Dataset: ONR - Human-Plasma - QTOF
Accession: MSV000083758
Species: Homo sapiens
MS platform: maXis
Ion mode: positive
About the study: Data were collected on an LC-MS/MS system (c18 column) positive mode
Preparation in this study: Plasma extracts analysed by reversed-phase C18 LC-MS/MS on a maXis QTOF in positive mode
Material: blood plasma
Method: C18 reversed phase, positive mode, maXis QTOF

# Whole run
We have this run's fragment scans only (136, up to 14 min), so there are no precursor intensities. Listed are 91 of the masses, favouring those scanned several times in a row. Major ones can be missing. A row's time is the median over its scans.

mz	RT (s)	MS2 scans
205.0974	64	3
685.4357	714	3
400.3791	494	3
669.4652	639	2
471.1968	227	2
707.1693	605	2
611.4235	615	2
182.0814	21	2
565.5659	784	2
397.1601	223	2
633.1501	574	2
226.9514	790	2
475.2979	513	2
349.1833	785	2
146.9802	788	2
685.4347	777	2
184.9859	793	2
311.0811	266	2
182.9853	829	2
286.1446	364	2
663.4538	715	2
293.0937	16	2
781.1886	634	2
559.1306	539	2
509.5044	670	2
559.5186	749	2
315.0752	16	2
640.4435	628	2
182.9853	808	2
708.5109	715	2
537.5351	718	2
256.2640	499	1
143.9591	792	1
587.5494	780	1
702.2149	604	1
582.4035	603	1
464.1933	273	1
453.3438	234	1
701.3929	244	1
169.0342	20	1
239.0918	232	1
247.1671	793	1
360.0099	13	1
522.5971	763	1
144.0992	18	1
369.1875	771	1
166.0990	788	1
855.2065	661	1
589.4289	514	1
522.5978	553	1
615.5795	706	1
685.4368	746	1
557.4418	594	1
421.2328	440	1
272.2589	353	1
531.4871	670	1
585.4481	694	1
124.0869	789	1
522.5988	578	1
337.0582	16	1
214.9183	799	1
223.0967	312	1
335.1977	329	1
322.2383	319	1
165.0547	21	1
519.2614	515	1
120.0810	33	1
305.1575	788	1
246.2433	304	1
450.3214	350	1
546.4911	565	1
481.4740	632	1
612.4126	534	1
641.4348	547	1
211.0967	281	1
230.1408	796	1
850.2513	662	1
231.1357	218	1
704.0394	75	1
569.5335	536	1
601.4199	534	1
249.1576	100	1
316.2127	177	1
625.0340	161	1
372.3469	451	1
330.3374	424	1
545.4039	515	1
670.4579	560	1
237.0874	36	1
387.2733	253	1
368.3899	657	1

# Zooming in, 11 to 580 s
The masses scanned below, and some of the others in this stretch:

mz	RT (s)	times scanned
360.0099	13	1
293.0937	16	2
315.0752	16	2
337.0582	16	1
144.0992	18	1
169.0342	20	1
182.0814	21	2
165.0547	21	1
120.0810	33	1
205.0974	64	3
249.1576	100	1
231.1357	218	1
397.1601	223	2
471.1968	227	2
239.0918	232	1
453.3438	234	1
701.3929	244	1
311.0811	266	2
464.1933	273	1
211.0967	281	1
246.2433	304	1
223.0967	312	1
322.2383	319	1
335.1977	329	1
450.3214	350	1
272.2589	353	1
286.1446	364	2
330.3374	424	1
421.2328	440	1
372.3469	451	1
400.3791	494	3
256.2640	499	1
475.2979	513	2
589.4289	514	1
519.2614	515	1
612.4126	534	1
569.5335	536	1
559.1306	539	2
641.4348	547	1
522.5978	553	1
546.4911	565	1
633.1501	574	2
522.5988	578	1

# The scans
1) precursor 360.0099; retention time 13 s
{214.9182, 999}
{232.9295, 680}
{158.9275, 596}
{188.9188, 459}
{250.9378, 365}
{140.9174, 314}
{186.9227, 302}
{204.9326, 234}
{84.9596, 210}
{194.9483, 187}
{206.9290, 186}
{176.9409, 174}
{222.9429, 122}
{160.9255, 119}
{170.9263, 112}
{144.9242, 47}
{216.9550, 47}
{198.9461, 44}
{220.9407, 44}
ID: Reads as inorganic or metal-containing ion. Confidence 0.80.

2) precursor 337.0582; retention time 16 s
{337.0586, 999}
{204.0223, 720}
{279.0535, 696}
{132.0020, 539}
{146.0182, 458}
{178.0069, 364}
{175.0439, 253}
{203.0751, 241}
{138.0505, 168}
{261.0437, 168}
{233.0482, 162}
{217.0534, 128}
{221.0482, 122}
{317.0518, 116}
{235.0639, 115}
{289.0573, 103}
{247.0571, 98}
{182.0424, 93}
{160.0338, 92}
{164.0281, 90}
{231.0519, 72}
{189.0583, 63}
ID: Neutral losses: HF to 317.0518.

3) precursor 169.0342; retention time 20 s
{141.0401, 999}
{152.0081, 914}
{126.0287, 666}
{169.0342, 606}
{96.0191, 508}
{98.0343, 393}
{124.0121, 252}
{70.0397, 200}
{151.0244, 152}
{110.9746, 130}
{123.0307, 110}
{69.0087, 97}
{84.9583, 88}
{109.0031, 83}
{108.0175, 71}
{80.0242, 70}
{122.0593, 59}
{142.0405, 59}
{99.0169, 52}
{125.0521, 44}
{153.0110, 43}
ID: [M+H]+ of C5H4N4O3, probably Uric acid, O=c1[nH]c(=O)c2[nH]c(O)nc2[nH]1. Confidence 0.85.
Candidates for C5H4N4O3 [M+H]+, with the chance of each: Uric acid, O=c1[nH]c(=O)c2[nH]c(O)nc2[nH]1 (0.85); 2,4-dihydro-1H-pyrazolo[4,3-d]pyrimidine-3,5,7-trione, O=c1[nH]c(=O)c2[nH][nH]c(=O)c2[nH]1 (0.04); none of these (0.11)
Fragment ions: 69.0087 = C2HN2O+ (loss of C3H4N2O2); 80.0242 = C3H2N3+ (loss of C2H3NO3); 96.0191 = C3H2N3O+ (loss of C2H3NO2); 98.0343 = C3H4N3O+ (loss of C2HNO2); 109.0031 = C4HN2O2+ (loss of CH4N2O); 123.0307 = C4H3N4O+ (loss of CH2O2); 141.0401 = C4H5N4O2+ (loss of CO); 151.0244 = C5H3N4O2+ (loss of H2O); 169.0342 = C5H5N4O3+ (precursor)

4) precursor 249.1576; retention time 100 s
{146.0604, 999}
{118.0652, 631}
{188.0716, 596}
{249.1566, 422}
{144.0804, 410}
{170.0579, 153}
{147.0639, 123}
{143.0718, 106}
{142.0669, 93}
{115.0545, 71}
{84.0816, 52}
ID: Fragments with one fitting formula: 144.0804 C10H10N+, 84.0816 C5H10N+.

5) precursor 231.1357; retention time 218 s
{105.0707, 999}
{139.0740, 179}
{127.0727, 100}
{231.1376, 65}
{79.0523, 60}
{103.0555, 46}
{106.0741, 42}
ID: Tentatively 2-N-[(2-methylphenyl)methyl]-1,3,5-triazine-2,4,6-triamine, Cc1ccccc1CNc1nc(N)nc(N)n1 (C11H14N6, [M+H]+). Confidence 0.51. Likely class: Benzene and substituted derivatives.
Candidates for C11H14N6 [M+H]+, with the chance of each: 2-N-[(2-methylphenyl)methyl]-1,3,5-triazine-2,4,6-triamine, Cc1ccccc1CNc1nc(N)nc(N)n1 (0.51); 2-N-[(4-methylphenyl)methyl]-1,3,5-triazine-2,4,6-triamine, Cc1ccc(CNc2nc(N)nc(N)n2)cc1 (0.04); none of these (0.45)

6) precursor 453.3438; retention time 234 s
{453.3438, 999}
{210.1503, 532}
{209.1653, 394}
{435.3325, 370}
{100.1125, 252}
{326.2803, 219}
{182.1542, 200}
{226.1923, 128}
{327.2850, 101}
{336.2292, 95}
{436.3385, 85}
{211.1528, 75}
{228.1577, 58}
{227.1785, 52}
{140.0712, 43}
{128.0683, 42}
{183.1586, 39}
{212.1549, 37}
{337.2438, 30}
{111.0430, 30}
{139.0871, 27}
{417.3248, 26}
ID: Ion formula C24H45N4O4+; adduct and structure open. Confidence 1.00.
Fragment ions: 100.1125 = C6H14N+; 139.0871 = C7H11N2O+; 140.0712 = C7H10NO2+; 182.1542 = C11H20NO+; 209.1653 = C12H21N2O+; 226.1923 = C12H24N3O+; 227.1785 = C17H23+; 326.2803 = C18H36N3O2+ (loss of C6H9NO2); 336.2292 = C18H30N3O3+ (loss of C6H15NO); 435.3325 = C24H43N4O3+ (loss of H2O); 453.3438 = C24H45N4O4+ (precursor)

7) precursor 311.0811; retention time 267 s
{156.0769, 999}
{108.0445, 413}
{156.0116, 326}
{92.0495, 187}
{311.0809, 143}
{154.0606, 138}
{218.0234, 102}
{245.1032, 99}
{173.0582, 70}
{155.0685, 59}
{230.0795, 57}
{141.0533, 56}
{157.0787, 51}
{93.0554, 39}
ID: [M+H]+ of C12H14N4O4S, probably Sulfadimethoxine, COc1cc(NS(=O)(=O)c2ccc(N)cc2)nc(OC)n1. Confidence 0.79. Likely class: Benzene and substituted derivatives.
Candidates for C12H14N4O4S [M+H]+, with the chance of each: Sulfadimethoxine, COc1cc(NS(=O)(=O)c2ccc(N)cc2)nc(OC)n1 (0.79); sulphamoprine, COc1cc(OC)nc(NS(=O)(=O)c2ccc(N)cc2)n1 (0.09); Sulfadoxine, COc1ncnc(NS(=O)(=O)c2ccc(N)cc2)c1OC (0.05); none of these (0.07)
Fragment ions: 92.0495 = C6H6N+; 108.0445 = C6H6NO+; 154.0606 = C6H8N3O2+ (loss of C6H7NO2S); 156.0116 = C6H6NO2S+ (loss of C6H9N3O2); 156.0769 = C6H10N3O2+ (loss of C6H5NO2S); 218.0234 = C6H8N3O4S+ (loss of C6H7N); 245.1032 = C12H13N4O2+ (loss of H2O2S); 311.0809 = C12H15N4O4S+ (precursor)

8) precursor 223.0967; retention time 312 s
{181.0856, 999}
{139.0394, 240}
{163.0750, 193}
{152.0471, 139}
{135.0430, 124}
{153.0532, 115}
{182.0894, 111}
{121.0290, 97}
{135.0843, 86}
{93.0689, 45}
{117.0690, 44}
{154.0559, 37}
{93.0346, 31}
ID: Ion formula C12H15O4+; adduct and structure open. Confidence 1.00. Likely class: Fatty Acyls.
Fragment ions: 93.0689 = C7H9+ (loss of C5H6O4); 117.0690 = C9H9+ (loss of C3H6O4); 121.0290 = C7H5O2+ (loss of C5H10O2); 139.0394 = C7H7O3+ (loss of C5H8O); 152.0471 = C8H8O3+•; 163.0750 = C10H11O2+ (loss of C2H4O2); 181.0856 = C10H13O3+ (loss of C2H2O)

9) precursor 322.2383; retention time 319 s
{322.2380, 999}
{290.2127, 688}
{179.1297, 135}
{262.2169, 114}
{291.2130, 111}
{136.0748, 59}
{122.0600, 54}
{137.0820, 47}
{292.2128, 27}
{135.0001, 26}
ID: Tentatively methyl 12-(5-hydroxy-6-methyl-2-pyridinyl)dodecanoate, COC(=O)CCCCCCCCCCCc1ccc(O)c(C)n1 or a related isomer (C19H31NO3, [M+H]+). Confidence 0.50.
Candidates for C19H31NO3 [M+H]+, with the chance of each: methyl 12-(5-hydroxy-6-methyl-2-pyridinyl)dodecanoate, COC(=O)CCCCCCCCCCCc1ccc(O)c(C)n1 (0.27); none of these (0.73)
Fragment ions: 122.0600 = C7H8NO+; 136.0748 = C8H10NO+ (loss of C11H22O2); 179.1297 = C11H17NO+•; 262.2169 = C17H28NO+ (loss of C2H4O2); 290.2127 = C18H28NO2+ (loss of CH4O); 322.2380 = C19H32NO3+ (precursor)

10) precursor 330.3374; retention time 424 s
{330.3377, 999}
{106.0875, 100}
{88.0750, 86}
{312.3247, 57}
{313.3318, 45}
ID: Ion formula C20H44NO2+; adduct and structure open. Confidence 1.00.
Fragment ions: 88.0750 = C4H10NO+; 312.3247 = C20H42NO+ (loss of H2O); 330.3377 = C20H44NO2+ (precursor)

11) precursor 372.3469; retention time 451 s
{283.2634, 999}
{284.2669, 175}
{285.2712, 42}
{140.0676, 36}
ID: Tentatively 2-hexadecanoyloxyethyl-(2-hydroxyethyl)-dimethylazanium, CCCCCCCCCCCCCCCC(=O)OCC[N+](C)(C)CCO or a related isomer (C22H46NO3, [M]+). Confidence 0.63. Likely class: Organonitrogen compounds.
Fragment ions: 283.2634 = C18H35O2+ (loss of C4H11NO)

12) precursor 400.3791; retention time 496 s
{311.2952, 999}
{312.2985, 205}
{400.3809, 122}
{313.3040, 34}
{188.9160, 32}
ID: Tentatively 2-hydroxyethyl-dimethyl-(2-octadecanoyloxyethyl)azanium, CCCCCCCCCCCCCCCCCC(=O)OCC[N+](C)(C)CCO or a related isomer (C24H50NO3, [M]+). Confidence 0.59.
Fragment ions: 311.2952 = C20H39O2+ (loss of C4H11NO); 400.3809 = C24H50NO3+ (precursor)

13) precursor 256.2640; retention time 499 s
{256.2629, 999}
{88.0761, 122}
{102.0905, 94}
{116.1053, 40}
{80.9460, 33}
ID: Tentatively Palmitamide, CCCCCCCCCCCCCCCC(N)=O or a related isomer (C16H33NO, [M+H]+). Confidence 0.53.
Candidates for C16H33NO [M+H]+, with the chance of each: Palmitamide, CCCCCCCCCCCCCCCC(N)=O (0.38); none of these (0.62)
Fragment ions: 88.0761 = C4H10NO+ (loss of C12H24); 102.0905 = C5H12NO+ (loss of C11H22); 256.2629 = C16H34NO+ (precursor)

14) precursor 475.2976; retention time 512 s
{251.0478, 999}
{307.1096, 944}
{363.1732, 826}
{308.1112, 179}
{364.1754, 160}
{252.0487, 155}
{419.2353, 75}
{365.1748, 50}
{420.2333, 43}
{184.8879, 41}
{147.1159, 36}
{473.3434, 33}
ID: Ion C28H44O4P+, likely [M+H]+ of C28H43O4P; structure open. Confidence 0.90. Likely class: Organic phosphoric acids and derivatives.
Fragment ions: 307.1096 = C16H20O4P+ (loss of C12H24); 363.1732 = C20H28O4P+ (loss of C8H16); 419.2353 = C24H36O4P+ (loss of C4H8)

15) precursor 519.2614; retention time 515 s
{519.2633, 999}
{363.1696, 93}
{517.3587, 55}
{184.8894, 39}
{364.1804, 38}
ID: Appears at about the same time as scan 14, and the two masses fit one molecule, C28H43O4P, as [M+H]+ there and [M+2Na-H]+ here. Going by this scan only: Ion formula probably C24H40N4NaO5S+. Another ion of the same compound would help confirm this. Confidence 0.72.

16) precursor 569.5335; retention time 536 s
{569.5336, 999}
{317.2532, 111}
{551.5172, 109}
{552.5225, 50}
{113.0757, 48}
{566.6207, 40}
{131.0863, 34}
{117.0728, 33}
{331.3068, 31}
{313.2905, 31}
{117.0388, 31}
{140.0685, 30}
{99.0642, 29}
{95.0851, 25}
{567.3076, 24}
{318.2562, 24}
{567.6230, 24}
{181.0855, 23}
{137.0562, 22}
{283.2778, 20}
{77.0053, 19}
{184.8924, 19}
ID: Fragments with one fitting formula: 131.0863 C10H11+, 95.0851 C7H11+.

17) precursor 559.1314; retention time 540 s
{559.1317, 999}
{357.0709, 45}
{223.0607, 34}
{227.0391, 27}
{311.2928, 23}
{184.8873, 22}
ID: Reads as siloxane background ion. A better scan would help confirm this. Confidence 0.93.

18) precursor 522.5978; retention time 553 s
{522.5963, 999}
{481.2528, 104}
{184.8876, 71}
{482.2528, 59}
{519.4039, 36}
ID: Ion formula C36H76N+; adduct and structure open. A better scan would help confirm this.

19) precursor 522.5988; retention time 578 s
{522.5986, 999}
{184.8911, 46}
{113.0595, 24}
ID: Ion formula C36H76N+; adduct and structure open. A better scan would help confirm this.

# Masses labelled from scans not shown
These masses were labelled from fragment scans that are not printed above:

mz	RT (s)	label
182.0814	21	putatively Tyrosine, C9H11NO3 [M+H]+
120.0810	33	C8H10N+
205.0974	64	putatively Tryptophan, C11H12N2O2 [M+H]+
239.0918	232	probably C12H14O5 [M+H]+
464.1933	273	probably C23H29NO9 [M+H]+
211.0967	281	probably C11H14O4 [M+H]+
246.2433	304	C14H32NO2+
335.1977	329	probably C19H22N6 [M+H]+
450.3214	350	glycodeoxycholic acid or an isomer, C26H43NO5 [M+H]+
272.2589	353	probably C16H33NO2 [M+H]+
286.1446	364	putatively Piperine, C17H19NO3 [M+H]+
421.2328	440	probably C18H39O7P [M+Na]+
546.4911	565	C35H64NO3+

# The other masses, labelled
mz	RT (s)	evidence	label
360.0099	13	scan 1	probably an inorganic or metal-containing ion
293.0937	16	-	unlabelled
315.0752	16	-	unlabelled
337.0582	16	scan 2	unlabelled
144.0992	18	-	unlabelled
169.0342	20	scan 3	likely Uric acid, C5H4N4O3 [M+H]+
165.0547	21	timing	probably [M+H-NH3]+ of the molecule that gives 182.0814 (putatively Tyrosine)
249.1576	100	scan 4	unlabelled
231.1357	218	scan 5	tentatively 2-N-[(2-methylphenyl)methyl]-1,3,5-triazine-2,4,6-triamine, C11H14N6 [M+H]+
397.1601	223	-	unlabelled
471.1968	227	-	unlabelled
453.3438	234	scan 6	C24H45N4O4+
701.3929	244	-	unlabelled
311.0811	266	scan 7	likely Sulfadimethoxine, C12H14N4O4S [M+H]+, often an added standard
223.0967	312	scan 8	C12H15O4+
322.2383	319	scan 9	tentatively methyl 12-(5-hydroxy-6-methyl-2-pyridinyl)dodecanoate or an isomer, C19H31NO3 [M+H]+
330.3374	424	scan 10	C20H44NO2+
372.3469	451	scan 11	tentatively 2-hexadecanoyloxyethyl-(2-hydroxyethyl)-dimethylazanium or an isomer, C22H46NO3 [M]+
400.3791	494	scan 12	tentatively 2-hydroxyethyl-dimethyl-(2-octadecanoyloxyethyl)azanium or an isomer, C24H50NO3 [M]+, usually a lab contaminant
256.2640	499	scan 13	tentatively Palmitamide or an isomer, C16H33NO [M+H]+, usually a lab contaminant
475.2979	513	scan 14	probably C28H43O4P [M+H]+
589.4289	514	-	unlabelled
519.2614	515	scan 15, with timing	tentatively C24H40N4NaO5S+, though it may just be [M+2Na-H]+ of the molecule that gives 475.2979 (C28H43O4P)
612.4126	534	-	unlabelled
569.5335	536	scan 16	unlabelled
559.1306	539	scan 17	probably a siloxane background ion
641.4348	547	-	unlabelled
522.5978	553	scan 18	probably C36H76N+
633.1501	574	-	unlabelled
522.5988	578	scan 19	probably C36H76N+

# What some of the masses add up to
- At 21 s, 2 masses probably come from one molecule, putatively Tyrosine (C9H11NO3): 182.0814 [M+H]+ and 165.0547 [M+H-NH3]+.